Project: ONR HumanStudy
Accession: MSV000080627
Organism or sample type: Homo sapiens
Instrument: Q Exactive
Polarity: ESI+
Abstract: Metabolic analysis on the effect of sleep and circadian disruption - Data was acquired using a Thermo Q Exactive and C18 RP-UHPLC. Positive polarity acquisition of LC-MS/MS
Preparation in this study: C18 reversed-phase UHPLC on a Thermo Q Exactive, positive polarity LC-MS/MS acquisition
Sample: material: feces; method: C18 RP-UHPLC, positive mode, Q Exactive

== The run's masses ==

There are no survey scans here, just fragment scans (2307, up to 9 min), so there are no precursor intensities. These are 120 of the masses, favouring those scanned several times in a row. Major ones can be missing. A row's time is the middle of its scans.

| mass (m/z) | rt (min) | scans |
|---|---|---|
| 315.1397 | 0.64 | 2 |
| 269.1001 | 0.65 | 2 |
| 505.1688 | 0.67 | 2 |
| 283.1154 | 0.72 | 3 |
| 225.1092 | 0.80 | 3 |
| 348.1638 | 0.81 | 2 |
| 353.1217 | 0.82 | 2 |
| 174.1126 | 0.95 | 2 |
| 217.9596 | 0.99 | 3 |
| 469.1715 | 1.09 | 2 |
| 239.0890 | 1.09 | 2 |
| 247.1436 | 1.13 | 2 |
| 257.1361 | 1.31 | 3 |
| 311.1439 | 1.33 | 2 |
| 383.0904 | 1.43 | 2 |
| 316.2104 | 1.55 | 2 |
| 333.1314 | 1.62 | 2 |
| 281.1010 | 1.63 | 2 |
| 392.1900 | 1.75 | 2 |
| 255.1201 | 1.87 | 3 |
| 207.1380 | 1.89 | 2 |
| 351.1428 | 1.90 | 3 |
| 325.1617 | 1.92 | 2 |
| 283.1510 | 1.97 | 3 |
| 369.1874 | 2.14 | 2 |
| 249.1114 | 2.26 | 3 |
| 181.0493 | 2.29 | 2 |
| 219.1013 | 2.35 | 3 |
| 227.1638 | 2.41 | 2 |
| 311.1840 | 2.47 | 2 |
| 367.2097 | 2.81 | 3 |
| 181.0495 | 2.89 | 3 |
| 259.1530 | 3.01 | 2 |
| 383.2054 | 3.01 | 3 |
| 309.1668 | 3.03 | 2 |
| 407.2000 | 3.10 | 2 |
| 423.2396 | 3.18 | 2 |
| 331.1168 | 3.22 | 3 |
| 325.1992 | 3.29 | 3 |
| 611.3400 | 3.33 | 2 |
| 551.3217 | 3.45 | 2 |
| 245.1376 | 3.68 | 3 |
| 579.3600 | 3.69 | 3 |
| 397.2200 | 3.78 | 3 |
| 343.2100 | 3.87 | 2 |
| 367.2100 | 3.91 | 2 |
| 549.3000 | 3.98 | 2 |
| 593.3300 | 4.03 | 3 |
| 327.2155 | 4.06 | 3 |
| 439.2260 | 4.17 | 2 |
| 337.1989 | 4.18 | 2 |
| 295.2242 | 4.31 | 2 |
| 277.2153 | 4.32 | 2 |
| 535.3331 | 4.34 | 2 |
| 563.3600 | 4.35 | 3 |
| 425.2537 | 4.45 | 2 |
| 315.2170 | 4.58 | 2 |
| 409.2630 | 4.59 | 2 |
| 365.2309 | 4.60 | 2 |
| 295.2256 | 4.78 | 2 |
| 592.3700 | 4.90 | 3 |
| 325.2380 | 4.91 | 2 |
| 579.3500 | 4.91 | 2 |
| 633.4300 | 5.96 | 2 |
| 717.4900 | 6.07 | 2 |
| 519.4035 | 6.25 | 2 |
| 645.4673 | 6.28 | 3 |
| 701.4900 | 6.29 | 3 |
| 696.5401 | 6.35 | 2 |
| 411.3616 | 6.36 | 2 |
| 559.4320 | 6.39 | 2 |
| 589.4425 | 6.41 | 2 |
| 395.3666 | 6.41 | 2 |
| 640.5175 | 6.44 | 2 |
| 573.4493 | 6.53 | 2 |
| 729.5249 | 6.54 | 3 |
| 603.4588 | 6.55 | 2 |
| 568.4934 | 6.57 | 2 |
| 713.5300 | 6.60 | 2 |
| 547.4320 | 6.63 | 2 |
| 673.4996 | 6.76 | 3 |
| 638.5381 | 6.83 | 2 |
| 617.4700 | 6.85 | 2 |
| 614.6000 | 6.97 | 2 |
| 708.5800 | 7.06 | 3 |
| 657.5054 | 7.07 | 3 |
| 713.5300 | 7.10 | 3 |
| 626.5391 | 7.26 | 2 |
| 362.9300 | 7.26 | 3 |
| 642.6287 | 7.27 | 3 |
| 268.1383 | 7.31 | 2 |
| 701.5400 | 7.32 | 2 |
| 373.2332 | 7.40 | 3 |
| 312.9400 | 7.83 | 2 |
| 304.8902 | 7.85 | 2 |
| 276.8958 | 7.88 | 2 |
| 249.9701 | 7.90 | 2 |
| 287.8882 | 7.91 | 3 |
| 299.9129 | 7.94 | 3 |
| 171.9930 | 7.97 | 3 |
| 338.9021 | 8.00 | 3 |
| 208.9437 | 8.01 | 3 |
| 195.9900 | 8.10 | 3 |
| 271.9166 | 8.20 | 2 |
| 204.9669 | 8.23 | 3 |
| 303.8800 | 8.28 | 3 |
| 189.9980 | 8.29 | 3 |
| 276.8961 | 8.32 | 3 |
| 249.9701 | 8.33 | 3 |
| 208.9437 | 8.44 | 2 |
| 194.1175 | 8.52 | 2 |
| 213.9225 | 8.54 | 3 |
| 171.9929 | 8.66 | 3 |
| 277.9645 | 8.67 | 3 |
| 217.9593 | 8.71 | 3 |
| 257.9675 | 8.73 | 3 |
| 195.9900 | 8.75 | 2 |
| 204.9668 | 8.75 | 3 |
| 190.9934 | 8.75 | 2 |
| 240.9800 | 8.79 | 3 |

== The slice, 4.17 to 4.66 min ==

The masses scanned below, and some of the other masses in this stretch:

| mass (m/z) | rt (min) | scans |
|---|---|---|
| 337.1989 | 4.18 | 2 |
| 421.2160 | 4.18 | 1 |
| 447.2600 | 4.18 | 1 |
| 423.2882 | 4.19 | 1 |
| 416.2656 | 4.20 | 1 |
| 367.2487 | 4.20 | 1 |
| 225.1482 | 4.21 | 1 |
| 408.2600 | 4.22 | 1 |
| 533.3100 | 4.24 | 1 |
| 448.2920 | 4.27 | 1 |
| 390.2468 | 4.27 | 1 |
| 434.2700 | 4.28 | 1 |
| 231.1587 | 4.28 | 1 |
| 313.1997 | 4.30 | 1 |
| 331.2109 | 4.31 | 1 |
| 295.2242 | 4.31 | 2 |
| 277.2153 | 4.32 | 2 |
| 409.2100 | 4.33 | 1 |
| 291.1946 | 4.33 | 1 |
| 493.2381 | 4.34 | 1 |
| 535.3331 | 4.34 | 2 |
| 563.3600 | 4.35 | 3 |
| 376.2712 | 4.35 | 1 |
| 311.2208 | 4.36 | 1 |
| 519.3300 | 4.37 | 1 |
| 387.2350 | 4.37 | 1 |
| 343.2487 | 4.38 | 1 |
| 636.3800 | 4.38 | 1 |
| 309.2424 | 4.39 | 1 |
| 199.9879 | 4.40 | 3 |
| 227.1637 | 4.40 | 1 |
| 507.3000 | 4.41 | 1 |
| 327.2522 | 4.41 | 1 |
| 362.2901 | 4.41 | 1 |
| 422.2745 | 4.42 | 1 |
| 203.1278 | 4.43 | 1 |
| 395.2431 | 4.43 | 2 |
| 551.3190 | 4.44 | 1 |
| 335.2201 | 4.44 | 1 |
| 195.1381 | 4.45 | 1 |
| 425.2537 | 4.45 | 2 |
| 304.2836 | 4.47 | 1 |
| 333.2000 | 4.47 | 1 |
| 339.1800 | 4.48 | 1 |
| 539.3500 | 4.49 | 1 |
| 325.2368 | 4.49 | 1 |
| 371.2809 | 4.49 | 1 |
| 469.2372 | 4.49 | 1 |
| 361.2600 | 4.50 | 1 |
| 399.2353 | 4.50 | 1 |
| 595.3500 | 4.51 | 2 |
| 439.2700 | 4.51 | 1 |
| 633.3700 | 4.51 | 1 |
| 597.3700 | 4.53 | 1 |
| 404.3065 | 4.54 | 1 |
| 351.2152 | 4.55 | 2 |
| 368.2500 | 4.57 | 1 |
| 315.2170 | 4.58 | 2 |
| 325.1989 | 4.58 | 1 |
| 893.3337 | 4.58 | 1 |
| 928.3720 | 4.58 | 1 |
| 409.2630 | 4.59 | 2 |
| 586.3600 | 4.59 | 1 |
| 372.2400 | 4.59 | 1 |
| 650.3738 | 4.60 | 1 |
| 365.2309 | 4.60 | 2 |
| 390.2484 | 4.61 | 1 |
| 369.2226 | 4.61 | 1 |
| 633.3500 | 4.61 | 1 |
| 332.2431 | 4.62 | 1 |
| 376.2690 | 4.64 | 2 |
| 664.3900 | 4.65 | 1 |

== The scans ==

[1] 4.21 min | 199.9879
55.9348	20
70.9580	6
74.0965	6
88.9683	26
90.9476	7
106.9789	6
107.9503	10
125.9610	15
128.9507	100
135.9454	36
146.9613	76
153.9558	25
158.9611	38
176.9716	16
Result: Likely inorganic or metal-containing ion. (p = 0.80)

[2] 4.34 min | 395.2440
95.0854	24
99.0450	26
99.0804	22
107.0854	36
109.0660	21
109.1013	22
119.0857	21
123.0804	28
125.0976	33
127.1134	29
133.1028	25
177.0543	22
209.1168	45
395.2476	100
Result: Small ions: 119.0857 C9H11+, 109.1013 C8H13+, 109.0660 C7H9O+, 107.0854 C8H11+, 99.0450 C5H7O2+, 95.0854 C7H11+. No confident formula. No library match.

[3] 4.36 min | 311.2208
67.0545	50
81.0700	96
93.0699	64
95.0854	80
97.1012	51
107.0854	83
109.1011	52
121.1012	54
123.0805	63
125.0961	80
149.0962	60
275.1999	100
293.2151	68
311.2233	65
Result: Composition C18H31O4+; not identified further. (p = 1.00). Class: Fatty Acyls.
Assigned peaks: 311.2233: precursor; 275.1999: C18H27O2+ (2 H2O lost); 109.1011: C8H13+; 107.0854: C8H11+; 97.1012: C7H13+; 95.0854: C7H11+; 93.0699: C7H9+; 81.0700: C6H9+; 67.0545: C5H7+

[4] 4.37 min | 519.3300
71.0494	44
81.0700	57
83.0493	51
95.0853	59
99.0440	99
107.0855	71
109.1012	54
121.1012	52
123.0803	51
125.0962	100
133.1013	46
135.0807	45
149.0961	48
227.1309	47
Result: Likely formula C30H46O7 ([M+H]+, ion C30H47O7+). (p = 0.73).
Assigned peaks: 135.0807: C9H11O+; 133.1013: C10H13+; 109.1012: C8H13+; 107.0855: C8H11+; 99.0440: C5H7O2+; 95.0853: C7H11+; 83.0493: C5H7O+; 81.0700: C6H9+; 71.0494: C4H7O+
Ranked candidates for C30H46O7 [M+H]+: Cucurbitacin F, CC(C)(O)C=CC(=O)C(C)(O)C1C(O)CC2(C)C3CC=C4C(CC(O)C(O)C4(C)C)C3(C)C(=O)CC12C: 0.15; not listed: 0.85

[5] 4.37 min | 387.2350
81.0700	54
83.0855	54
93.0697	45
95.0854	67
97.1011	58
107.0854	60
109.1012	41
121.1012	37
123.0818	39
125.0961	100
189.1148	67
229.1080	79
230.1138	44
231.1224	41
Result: Tentative composition C20H35O7+. (p = 0.56).
Assigned peaks: 231.1224: C11H19O5+ (C9H16O2 lost); 229.1080: C11H17O5+ (C9H18O2 lost); 109.1012: C8H13+; 107.0854: C8H11+; 97.1011: C7H13+; 95.0854: C7H11+; 93.0697: C7H9+; 83.0855: C6H11+; 81.0700: C6H9+

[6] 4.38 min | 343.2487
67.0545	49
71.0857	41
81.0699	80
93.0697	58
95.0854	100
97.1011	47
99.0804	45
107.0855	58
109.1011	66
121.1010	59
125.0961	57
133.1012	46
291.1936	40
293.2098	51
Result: Tentative composition C19H35O5+. (p = 0.80).
Assigned peaks: 293.2098: C18H29O3+; 291.1936: C18H27O3+; 133.1012: C10H13+; 109.1011: C8H13+; 107.0855: C8H11+; 99.0804: C6H11O+; 97.1011: C7H13+; 95.0854: C7H11+; 93.0697: C7H9+; 81.0699: C6H9+; 71.0857: C5H11+; 67.0545: C5H7+

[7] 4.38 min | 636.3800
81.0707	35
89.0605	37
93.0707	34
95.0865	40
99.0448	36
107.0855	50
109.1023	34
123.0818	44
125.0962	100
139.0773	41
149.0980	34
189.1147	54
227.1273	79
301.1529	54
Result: Small ions: 109.1023 C8H13+, 107.0855 C8H11+, 99.0448 C5H7O2+, 95.0865 C7H11+, 93.0707 C7H9+, 89.0605 C4H9O2+, 81.0707 C6H9+. No confident formula. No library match.

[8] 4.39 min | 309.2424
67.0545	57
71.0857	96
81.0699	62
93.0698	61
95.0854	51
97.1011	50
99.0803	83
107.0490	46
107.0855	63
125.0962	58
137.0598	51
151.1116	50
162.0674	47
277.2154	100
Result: Composition C19H33O3+; not identified further. (p = 0.98).
Assigned peaks: 277.2154: C18H29O2+ (CH4O lost); 151.1116: C10H15O+ (C9H18O2 lost); 137.0598: C8H9O2+ (C11H24O lost); 107.0855: C8H11+; 107.0490: C7H7O+; 99.0803: C6H11O+; 97.1011: C7H13+; 95.0854: C7H11+; 93.0698: C7H9+; 81.0699: C6H9+; 71.0857: C5H11+; 67.0545: C5H7+

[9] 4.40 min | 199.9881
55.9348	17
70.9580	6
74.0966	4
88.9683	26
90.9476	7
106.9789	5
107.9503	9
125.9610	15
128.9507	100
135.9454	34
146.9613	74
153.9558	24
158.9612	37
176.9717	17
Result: Likely inorganic or metal-containing ion. (p = 0.80)

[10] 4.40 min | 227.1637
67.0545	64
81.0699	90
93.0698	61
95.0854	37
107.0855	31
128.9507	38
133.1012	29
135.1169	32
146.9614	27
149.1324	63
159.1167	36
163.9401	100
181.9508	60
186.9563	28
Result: Likely formula C13H22O3 ([M+H]+, ion C13H23O3+). (p = 0.74).
Assigned peaks: 159.1167: C12H15+; 149.1324: C11H17+ (C2H6O3 lost); 135.1169: C10H15+ (C3H8O3 lost); 133.1012: C10H13+; 107.0855: C8H11+ (C5H12O3 lost); 95.0854: C7H11+ (C6H12O3 lost); 93.0698: C7H9+ (C6H14O3 lost); 81.0699: C6H9+ (C7H14O3 lost); 67.0545: C5H7+ (C8H16O3 lost)

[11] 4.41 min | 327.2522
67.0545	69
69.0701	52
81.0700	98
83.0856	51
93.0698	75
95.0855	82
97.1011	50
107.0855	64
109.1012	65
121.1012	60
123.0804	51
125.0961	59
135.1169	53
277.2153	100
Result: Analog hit: FA 18:1;O methyl ester | [M+H-H2O]+ | delta +31.9898 | +O2. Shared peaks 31, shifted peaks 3. Ion formula C19H35O4+. Likely change: two more oxygens. The scaffold is a hypothesis.
Assigned peaks: 277.2153: C18H29O2+; 135.1169: C10H15+ (C9H20O4 lost); 109.1012: C8H13+; 107.0855: C8H11+; 97.1011: C7H13+; 95.0855: C7H11+; 93.0698: C7H9+; 83.0856: C6H11+; 81.0700: C6H9+; 69.0701: C5H9+; 67.0545: C5H7+

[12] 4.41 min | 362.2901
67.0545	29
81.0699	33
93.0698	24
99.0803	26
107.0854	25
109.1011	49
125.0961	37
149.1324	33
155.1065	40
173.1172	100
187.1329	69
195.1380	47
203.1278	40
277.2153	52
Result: Likely formula C19H36O5 ([M+NH4]+, ion C19H40NO5+). (p = 0.98). Class: Fatty Acyls.
Assigned peaks: 277.2153: C18H29O2+; 203.1278: C10H19O4+ (C9H21NO lost); 195.1380: C12H19O2+; 187.1329: C10H19O3+ (C9H21NO2 lost); 173.1172: C9H17O3+ (C10H23NO2 lost); 155.1065: C9H15O2+; 149.1324: C11H17+; 109.1011: C8H13+; 107.0854: C8H11+; 99.0803: C6H11O+; 93.0698: C7H9+; 81.0699: C6H9+; 67.0545: C5H7+

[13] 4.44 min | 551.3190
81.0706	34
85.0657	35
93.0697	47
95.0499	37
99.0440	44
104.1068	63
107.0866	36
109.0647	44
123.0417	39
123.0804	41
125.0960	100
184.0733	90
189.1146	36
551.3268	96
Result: Small ions: 107.0866 C8H11+, 104.1068 C5H14NO+, 95.0499 C6H7O+, 93.0697 C7H9+, 85.0657 C5H9O+, 81.0706 C6H9+. No confident formula. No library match.

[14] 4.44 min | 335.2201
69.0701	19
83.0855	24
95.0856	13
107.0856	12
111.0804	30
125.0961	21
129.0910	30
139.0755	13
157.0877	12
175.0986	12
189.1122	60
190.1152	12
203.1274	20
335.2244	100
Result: Tentative composition C20H31O4+. (p = 0.64).
Assigned peaks: 335.2244: precursor; 203.1274: C10H19O4+ (C10H12 lost); 189.1122: C9H17O4+ (C11H14 lost); 139.0755: C8H11O2+ (C12H20O2 lost); 129.0910: C7H13O2+; 111.0804: C7H11O+; 107.0856: C8H11+; 95.0856: C7H11+; 83.0855: C6H11+; 69.0701: C5H9+

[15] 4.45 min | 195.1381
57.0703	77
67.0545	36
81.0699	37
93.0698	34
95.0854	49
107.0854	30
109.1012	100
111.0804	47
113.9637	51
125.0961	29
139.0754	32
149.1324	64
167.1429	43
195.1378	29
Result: Composition C12H19O2+; not identified further. (p = 1.00).
Assigned peaks: 195.1378: precursor; 167.1429: C11H19O+ (CO lost); 149.1324: C11H17+ (CH2O2 lost); 139.0754: C8H11O2+ (C4H8 lost); 111.0804: C7H11O+ (C5H8O lost); 109.1012: C8H13+ (C4H6O2 lost); 107.0854: C8H11+ (C4H8O2 lost); 95.0854: C7H11+ (C5H8O2 lost); 93.0698: C7H9+ (C5H10O2 lost); 81.0699: C6H9+ (C6H10O2 lost); 67.0545: C5H7+ (C7H12O2 lost); 57.0703: C4H9+ (C8H10O2 lost)

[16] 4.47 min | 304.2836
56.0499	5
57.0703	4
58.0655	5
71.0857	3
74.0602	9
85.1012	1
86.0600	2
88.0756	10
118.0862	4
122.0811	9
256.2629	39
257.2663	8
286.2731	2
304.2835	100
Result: [M+H]+ of C17H37NO3; a weak lead is N,N-bis(2-hydroxyethyl)tridecan-1-amine oxide, CCCCCCCCCCCCC[N+]([O-])(CCO)CCO or something close to it. (p = 0.55).
Assigned peaks: 304.2835: precursor; 286.2731: C17H36NO2+ (H2O lost); 256.2629: C16H34NO+ (CH4O2 lost); 122.0811: C4H12NO3+ (C13H26 lost); 118.0862: C5H12NO2+ (C12H26O lost); 88.0756: C4H10NO+; 86.0600: C4H8NO+; 74.0602: C3H8NO+; 71.0857: C5H11+; 58.0655: C3H8N+; 57.0703: C4H9+; 56.0499: C3H6N+

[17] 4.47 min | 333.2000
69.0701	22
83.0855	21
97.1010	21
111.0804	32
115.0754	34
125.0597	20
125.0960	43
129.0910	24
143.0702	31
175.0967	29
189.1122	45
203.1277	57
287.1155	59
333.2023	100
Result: Tentative composition C18H30NaO4+. This ion alone may not settle the call. (p = 0.85).
Assigned peaks: 333.2023: precursor; 203.1277: C10H19O4+ (C8H11Na lost); 189.1122: C9H17O4+ (C9H13Na lost); 175.0967: C8H15O4+ (C10H15Na lost); 143.0702: C7H11O3+ (C11H19NaO lost); 129.0910: C7H13O2+; 125.0597: C7H9O2+; 115.0754: C6H11O2+; 111.0804: C7H11O+; 97.1010: C7H13+; 83.0855: C6H11+; 69.0701: C5H9+

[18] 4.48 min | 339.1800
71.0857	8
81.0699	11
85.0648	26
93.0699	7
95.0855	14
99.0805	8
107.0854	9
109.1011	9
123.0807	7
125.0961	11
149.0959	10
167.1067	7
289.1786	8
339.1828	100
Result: Tentative formulas, best first: C18H27O6+ 0.58. If C18H27O6+: fragment formulas: 167.1067 C10H15O2+, 109.1011 C8H13+, 107.0854 C8H11+, 99.0805 C6H11O+, 95.0855 C7H11+, 93.0699 C7H9+, 85.0648 C5H9O+, 81.0699 C6H9+, 71.0857 C5H11+. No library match. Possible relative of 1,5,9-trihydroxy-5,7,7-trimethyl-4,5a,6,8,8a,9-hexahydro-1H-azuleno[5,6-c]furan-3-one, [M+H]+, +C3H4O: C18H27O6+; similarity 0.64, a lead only.

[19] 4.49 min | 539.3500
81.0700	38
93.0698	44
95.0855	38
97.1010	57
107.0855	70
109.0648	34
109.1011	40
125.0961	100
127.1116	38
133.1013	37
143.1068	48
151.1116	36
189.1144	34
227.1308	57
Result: Small ions: 133.1013 C10H13+, 109.1011 C8H13+, 107.0855 C8H11+, 97.1010 C7H13+, 95.0855 C7H11+, 93.0698 C7H9+, 81.0700 C6H9+. Tentative formulas, best first: C29H51N2O5S+ 0.17. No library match.

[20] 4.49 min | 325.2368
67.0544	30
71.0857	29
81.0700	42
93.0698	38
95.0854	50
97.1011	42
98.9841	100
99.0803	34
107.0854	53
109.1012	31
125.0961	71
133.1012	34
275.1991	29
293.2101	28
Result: Tentative composition C19H33O4+. (p = 0.80).
Assigned peaks: 293.2101: C18H29O3+ (CH4O lost); 275.1991: C18H27O2+; 133.1012: C10H13+ (C9H20O4 lost); 109.1012: C8H13+; 107.0854: C8H11+; 99.0803: C6H11O+; 97.1011: C7H13+; 95.0854: C7H11+; 93.0698: C7H9+; 81.0700: C6H9+; 71.0857: C5H11+; 67.0544: C5H7+

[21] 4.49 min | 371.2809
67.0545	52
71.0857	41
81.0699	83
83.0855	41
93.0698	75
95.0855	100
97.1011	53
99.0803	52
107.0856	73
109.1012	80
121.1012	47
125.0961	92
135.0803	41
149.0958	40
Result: Composition C21H39O5+; not identified further. (p = 0.99).
Assigned peaks: 135.0803: C9H11O+; 109.1012: C8H13+; 107.0856: C8H11+; 99.0803: C6H11O+; 97.1011: C7H13+; 95.0855: C7H11+; 93.0698: C7H9+; 83.0855: C6H11+; 81.0699: C6H9+; 71.0857: C5H11+; 67.0545: C5H7+

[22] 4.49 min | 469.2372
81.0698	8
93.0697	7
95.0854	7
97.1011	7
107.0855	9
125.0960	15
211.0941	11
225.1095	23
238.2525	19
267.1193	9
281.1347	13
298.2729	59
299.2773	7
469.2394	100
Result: Likely formula C22H38O9 ([M+Na]+, ion C22H38NaO9+). A better scan would help confirm this. (p = 0.86).
Assigned peaks: 469.2394: precursor; 281.1347: C13H22NaO5+ (C9H16O4 lost); 267.1193: C12H20NaO5+; 225.1095: C10H18NaO4+; 211.0941: C9H16NaO4+; 107.0855: C8H11+; 97.1011: C7H13+; 95.0854: C7H11+; 93.0697: C7H9+; 81.0698: C6H9+

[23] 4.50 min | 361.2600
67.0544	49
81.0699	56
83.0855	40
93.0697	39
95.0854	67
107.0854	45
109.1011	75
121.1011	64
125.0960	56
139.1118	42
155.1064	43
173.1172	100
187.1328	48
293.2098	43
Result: Small ions: 109.1011 C8H13+, 107.0854 C8H11+, 95.0854 C7H11+, 93.0697 C7H9+, 83.0855 C6H11+, 81.0699 C6H9+, 67.0544 C5H7+. Tentative formulas, best first: C19H37O6+ 0.32. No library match. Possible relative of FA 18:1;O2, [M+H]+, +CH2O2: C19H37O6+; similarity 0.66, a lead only.

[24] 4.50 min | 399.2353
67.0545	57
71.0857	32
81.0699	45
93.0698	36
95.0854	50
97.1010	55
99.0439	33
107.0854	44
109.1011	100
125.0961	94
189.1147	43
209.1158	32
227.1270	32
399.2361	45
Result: Likely formula C21H34O7 ([M+H]+, ion C21H35O7+). A better scan would help confirm this. (p = 0.80).
Assigned peaks: 399.2361: precursor; 227.1270: C12H19O4+ (C9H16O3 lost); 209.1158: C12H17O3+ (C9H18O4 lost); 109.1011: C8H13+; 107.0854: C8H11+; 99.0439: C5H7O2+; 97.1010: C7H13+; 95.0854: C7H11+; 93.0698: C7H9+; 81.0699: C6H9+; 71.0857: C5H11+; 67.0545: C5H7+

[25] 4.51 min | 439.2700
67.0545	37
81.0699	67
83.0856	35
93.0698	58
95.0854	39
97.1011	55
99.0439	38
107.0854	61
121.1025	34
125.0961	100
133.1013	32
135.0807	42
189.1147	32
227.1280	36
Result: Tentative composition C24H39O7+. (p = 0.74).
Assigned peaks: 227.1280: C12H19O4+; 135.0807: C9H11O+; 133.1013: C10H13+; 107.0854: C8H11+; 99.0439: C5H7O2+; 97.1011: C7H13+; 95.0854: C7H11+; 93.0698: C7H9+; 83.0856: C6H11+; 81.0699: C6H9+; 67.0545: C5H7+

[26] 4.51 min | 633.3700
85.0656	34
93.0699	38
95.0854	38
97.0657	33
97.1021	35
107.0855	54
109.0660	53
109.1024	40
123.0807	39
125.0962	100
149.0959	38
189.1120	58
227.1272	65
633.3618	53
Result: Small ions: 109.1024 C8H13+, 109.0660 C7H9O+, 107.0855 C8H11+, 97.1021 C7H13+, 97.0657 C6H9O+, 95.0854 C7H11+, 93.0699 C7H9+, 85.0656 C5H9O+. No confident formula. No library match.

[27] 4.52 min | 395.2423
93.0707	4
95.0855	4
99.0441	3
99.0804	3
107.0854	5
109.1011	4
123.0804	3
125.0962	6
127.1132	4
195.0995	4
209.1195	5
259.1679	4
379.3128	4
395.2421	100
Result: Tentative composition C22H35O6+. A better scan would help confirm this. (p = 0.79).
Assigned peaks: 395.2421: precursor; 259.1679: C17H23O2+ (C5H12O4 lost); 109.1011: C8H13+; 107.0854: C8H11+; 99.0804: C6H11O+; 99.0441: C5H7O2+; 95.0855: C7H11+; 93.0707: C7H9+

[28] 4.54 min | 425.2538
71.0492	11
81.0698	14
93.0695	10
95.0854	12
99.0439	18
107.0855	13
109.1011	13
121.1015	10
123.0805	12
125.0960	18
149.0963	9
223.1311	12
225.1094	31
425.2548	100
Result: Small ions: 109.1011 C8H13+, 107.0855 C8H11+, 95.0854 C7H11+, 93.0695 C7H9+, 81.0698 C6H9+. No confident formula. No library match.

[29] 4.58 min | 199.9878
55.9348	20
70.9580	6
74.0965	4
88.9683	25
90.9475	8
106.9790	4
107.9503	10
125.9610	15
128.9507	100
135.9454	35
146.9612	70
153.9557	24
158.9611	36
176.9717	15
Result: Likely inorganic or metal-containing ion. (p = 0.80)

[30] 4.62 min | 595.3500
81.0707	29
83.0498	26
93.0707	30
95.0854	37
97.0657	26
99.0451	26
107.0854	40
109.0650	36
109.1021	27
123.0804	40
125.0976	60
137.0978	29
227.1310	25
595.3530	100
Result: Small ions: 109.1021 C8H13+, 107.0854 C8H11+, 99.0451 C5H7O2+, 97.0657 C6H9O+, 95.0854 C7H11+, 93.0707 C7H9+, 81.0707 C6H9+. No confident formula. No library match.

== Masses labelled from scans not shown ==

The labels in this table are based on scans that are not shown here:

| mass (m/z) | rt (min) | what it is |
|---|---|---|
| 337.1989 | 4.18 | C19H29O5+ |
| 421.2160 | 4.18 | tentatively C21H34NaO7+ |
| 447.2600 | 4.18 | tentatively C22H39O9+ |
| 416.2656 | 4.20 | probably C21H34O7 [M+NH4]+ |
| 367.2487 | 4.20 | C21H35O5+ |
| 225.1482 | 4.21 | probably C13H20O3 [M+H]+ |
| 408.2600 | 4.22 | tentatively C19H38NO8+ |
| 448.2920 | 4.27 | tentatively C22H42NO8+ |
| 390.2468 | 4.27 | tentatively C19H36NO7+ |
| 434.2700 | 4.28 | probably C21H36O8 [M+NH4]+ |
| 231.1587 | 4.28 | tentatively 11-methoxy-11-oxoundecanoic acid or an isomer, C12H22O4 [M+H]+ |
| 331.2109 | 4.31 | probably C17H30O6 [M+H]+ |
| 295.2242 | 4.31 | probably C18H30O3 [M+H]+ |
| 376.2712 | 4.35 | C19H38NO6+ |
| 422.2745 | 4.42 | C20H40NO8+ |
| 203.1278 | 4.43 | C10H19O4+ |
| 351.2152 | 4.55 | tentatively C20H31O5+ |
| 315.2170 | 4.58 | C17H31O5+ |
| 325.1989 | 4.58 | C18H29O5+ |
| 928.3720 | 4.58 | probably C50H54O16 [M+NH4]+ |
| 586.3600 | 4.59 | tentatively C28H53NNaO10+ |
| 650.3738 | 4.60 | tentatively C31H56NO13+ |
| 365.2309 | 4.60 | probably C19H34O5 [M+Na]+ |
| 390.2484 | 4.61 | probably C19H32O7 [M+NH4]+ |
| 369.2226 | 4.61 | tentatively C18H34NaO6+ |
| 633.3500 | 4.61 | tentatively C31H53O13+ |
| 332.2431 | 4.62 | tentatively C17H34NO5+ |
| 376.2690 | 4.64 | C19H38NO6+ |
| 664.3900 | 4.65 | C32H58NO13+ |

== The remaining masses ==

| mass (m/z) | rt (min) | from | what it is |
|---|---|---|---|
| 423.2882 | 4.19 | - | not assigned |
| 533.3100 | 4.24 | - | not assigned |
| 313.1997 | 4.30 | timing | probably [M+H-H2O]+ of the molecule that gives 331.2109 (C17H30O6) |
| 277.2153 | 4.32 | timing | probably [M+H-H2O]+ of the molecule that gives 295.2242 (C18H30O3) |
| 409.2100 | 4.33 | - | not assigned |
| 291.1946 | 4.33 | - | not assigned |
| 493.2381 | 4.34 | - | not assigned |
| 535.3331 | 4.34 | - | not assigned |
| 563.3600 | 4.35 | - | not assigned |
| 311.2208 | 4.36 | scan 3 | C18H31O4+ |
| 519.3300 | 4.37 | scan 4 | probably C30H46O7 [M+H]+ |
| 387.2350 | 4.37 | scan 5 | tentatively C20H35O7+ |
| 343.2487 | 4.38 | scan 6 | tentatively C19H35O5+ |
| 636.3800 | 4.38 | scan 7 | not assigned |
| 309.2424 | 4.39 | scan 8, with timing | probably [M+H-2H2O]+ of the molecule that gives 362.2901 (C19H36O5) |
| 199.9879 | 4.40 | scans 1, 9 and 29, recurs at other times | probably an inorganic or metal-containing ion (perhaps background, or a peak's tail) |
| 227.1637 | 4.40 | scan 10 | probably C13H22O3 [M+H]+ |
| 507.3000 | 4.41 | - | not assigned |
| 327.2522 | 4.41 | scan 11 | C19H35O4+ |
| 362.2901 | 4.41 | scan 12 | probably C19H36O5 [M+NH4]+ |
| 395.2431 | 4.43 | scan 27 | tentatively C22H35O6+ |
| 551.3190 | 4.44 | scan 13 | not assigned |
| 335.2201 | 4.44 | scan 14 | tentatively C20H31O4+ |
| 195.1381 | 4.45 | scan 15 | C12H19O2+ |
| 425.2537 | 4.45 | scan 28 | not assigned |
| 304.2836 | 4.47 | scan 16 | tentatively N,N-bis(2-hydroxyethyl)tridecan-1-amine oxide or an isomer, C17H37NO3 [M+H]+, usually a lab contaminant |
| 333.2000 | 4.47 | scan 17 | tentatively C18H30NaO4+ |
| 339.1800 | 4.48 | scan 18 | not assigned |
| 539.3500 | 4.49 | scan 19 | not assigned |
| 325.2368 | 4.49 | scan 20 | tentatively C19H33O4+ |
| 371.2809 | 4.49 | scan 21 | C21H39O5+ |
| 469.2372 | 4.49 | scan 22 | probably C22H38O9 [M+Na]+ |
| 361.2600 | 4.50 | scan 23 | not assigned |
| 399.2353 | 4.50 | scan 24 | probably C21H34O7 [M+H]+ |
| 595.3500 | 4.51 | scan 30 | not assigned |
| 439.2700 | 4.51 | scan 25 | tentatively C24H39O7+ |
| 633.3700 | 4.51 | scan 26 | not assigned |
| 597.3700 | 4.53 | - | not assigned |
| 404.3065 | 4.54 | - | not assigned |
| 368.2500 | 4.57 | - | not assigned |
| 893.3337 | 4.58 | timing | probably [M+H-H2O]+ of the molecule that gives 928.3720 (C50H54O16) |
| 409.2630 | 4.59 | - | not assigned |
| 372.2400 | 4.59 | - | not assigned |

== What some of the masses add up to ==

- At 4.31 min, 2 masses probably come from one molecule, C17H30O6: 331.2109 [M+H]+ and 313.1997 [M+H-H2O]+.
- At 4.31 min, 2 masses probably come from one molecule, C18H30O3: 295.2242 [M+H]+ and 277.2153 [M+H-H2O]+.
- At 4.41 min, 2 masses probably come from one molecule, C19H36O5: 362.2901 [M+NH4]+ and 309.2424 [M+H-2H2O]+.
- At 4.58 min, 2 masses probably come from one molecule, C50H54O16: 928.3720 [M+NH4]+ and 893.3337 [M+H-H2O]+.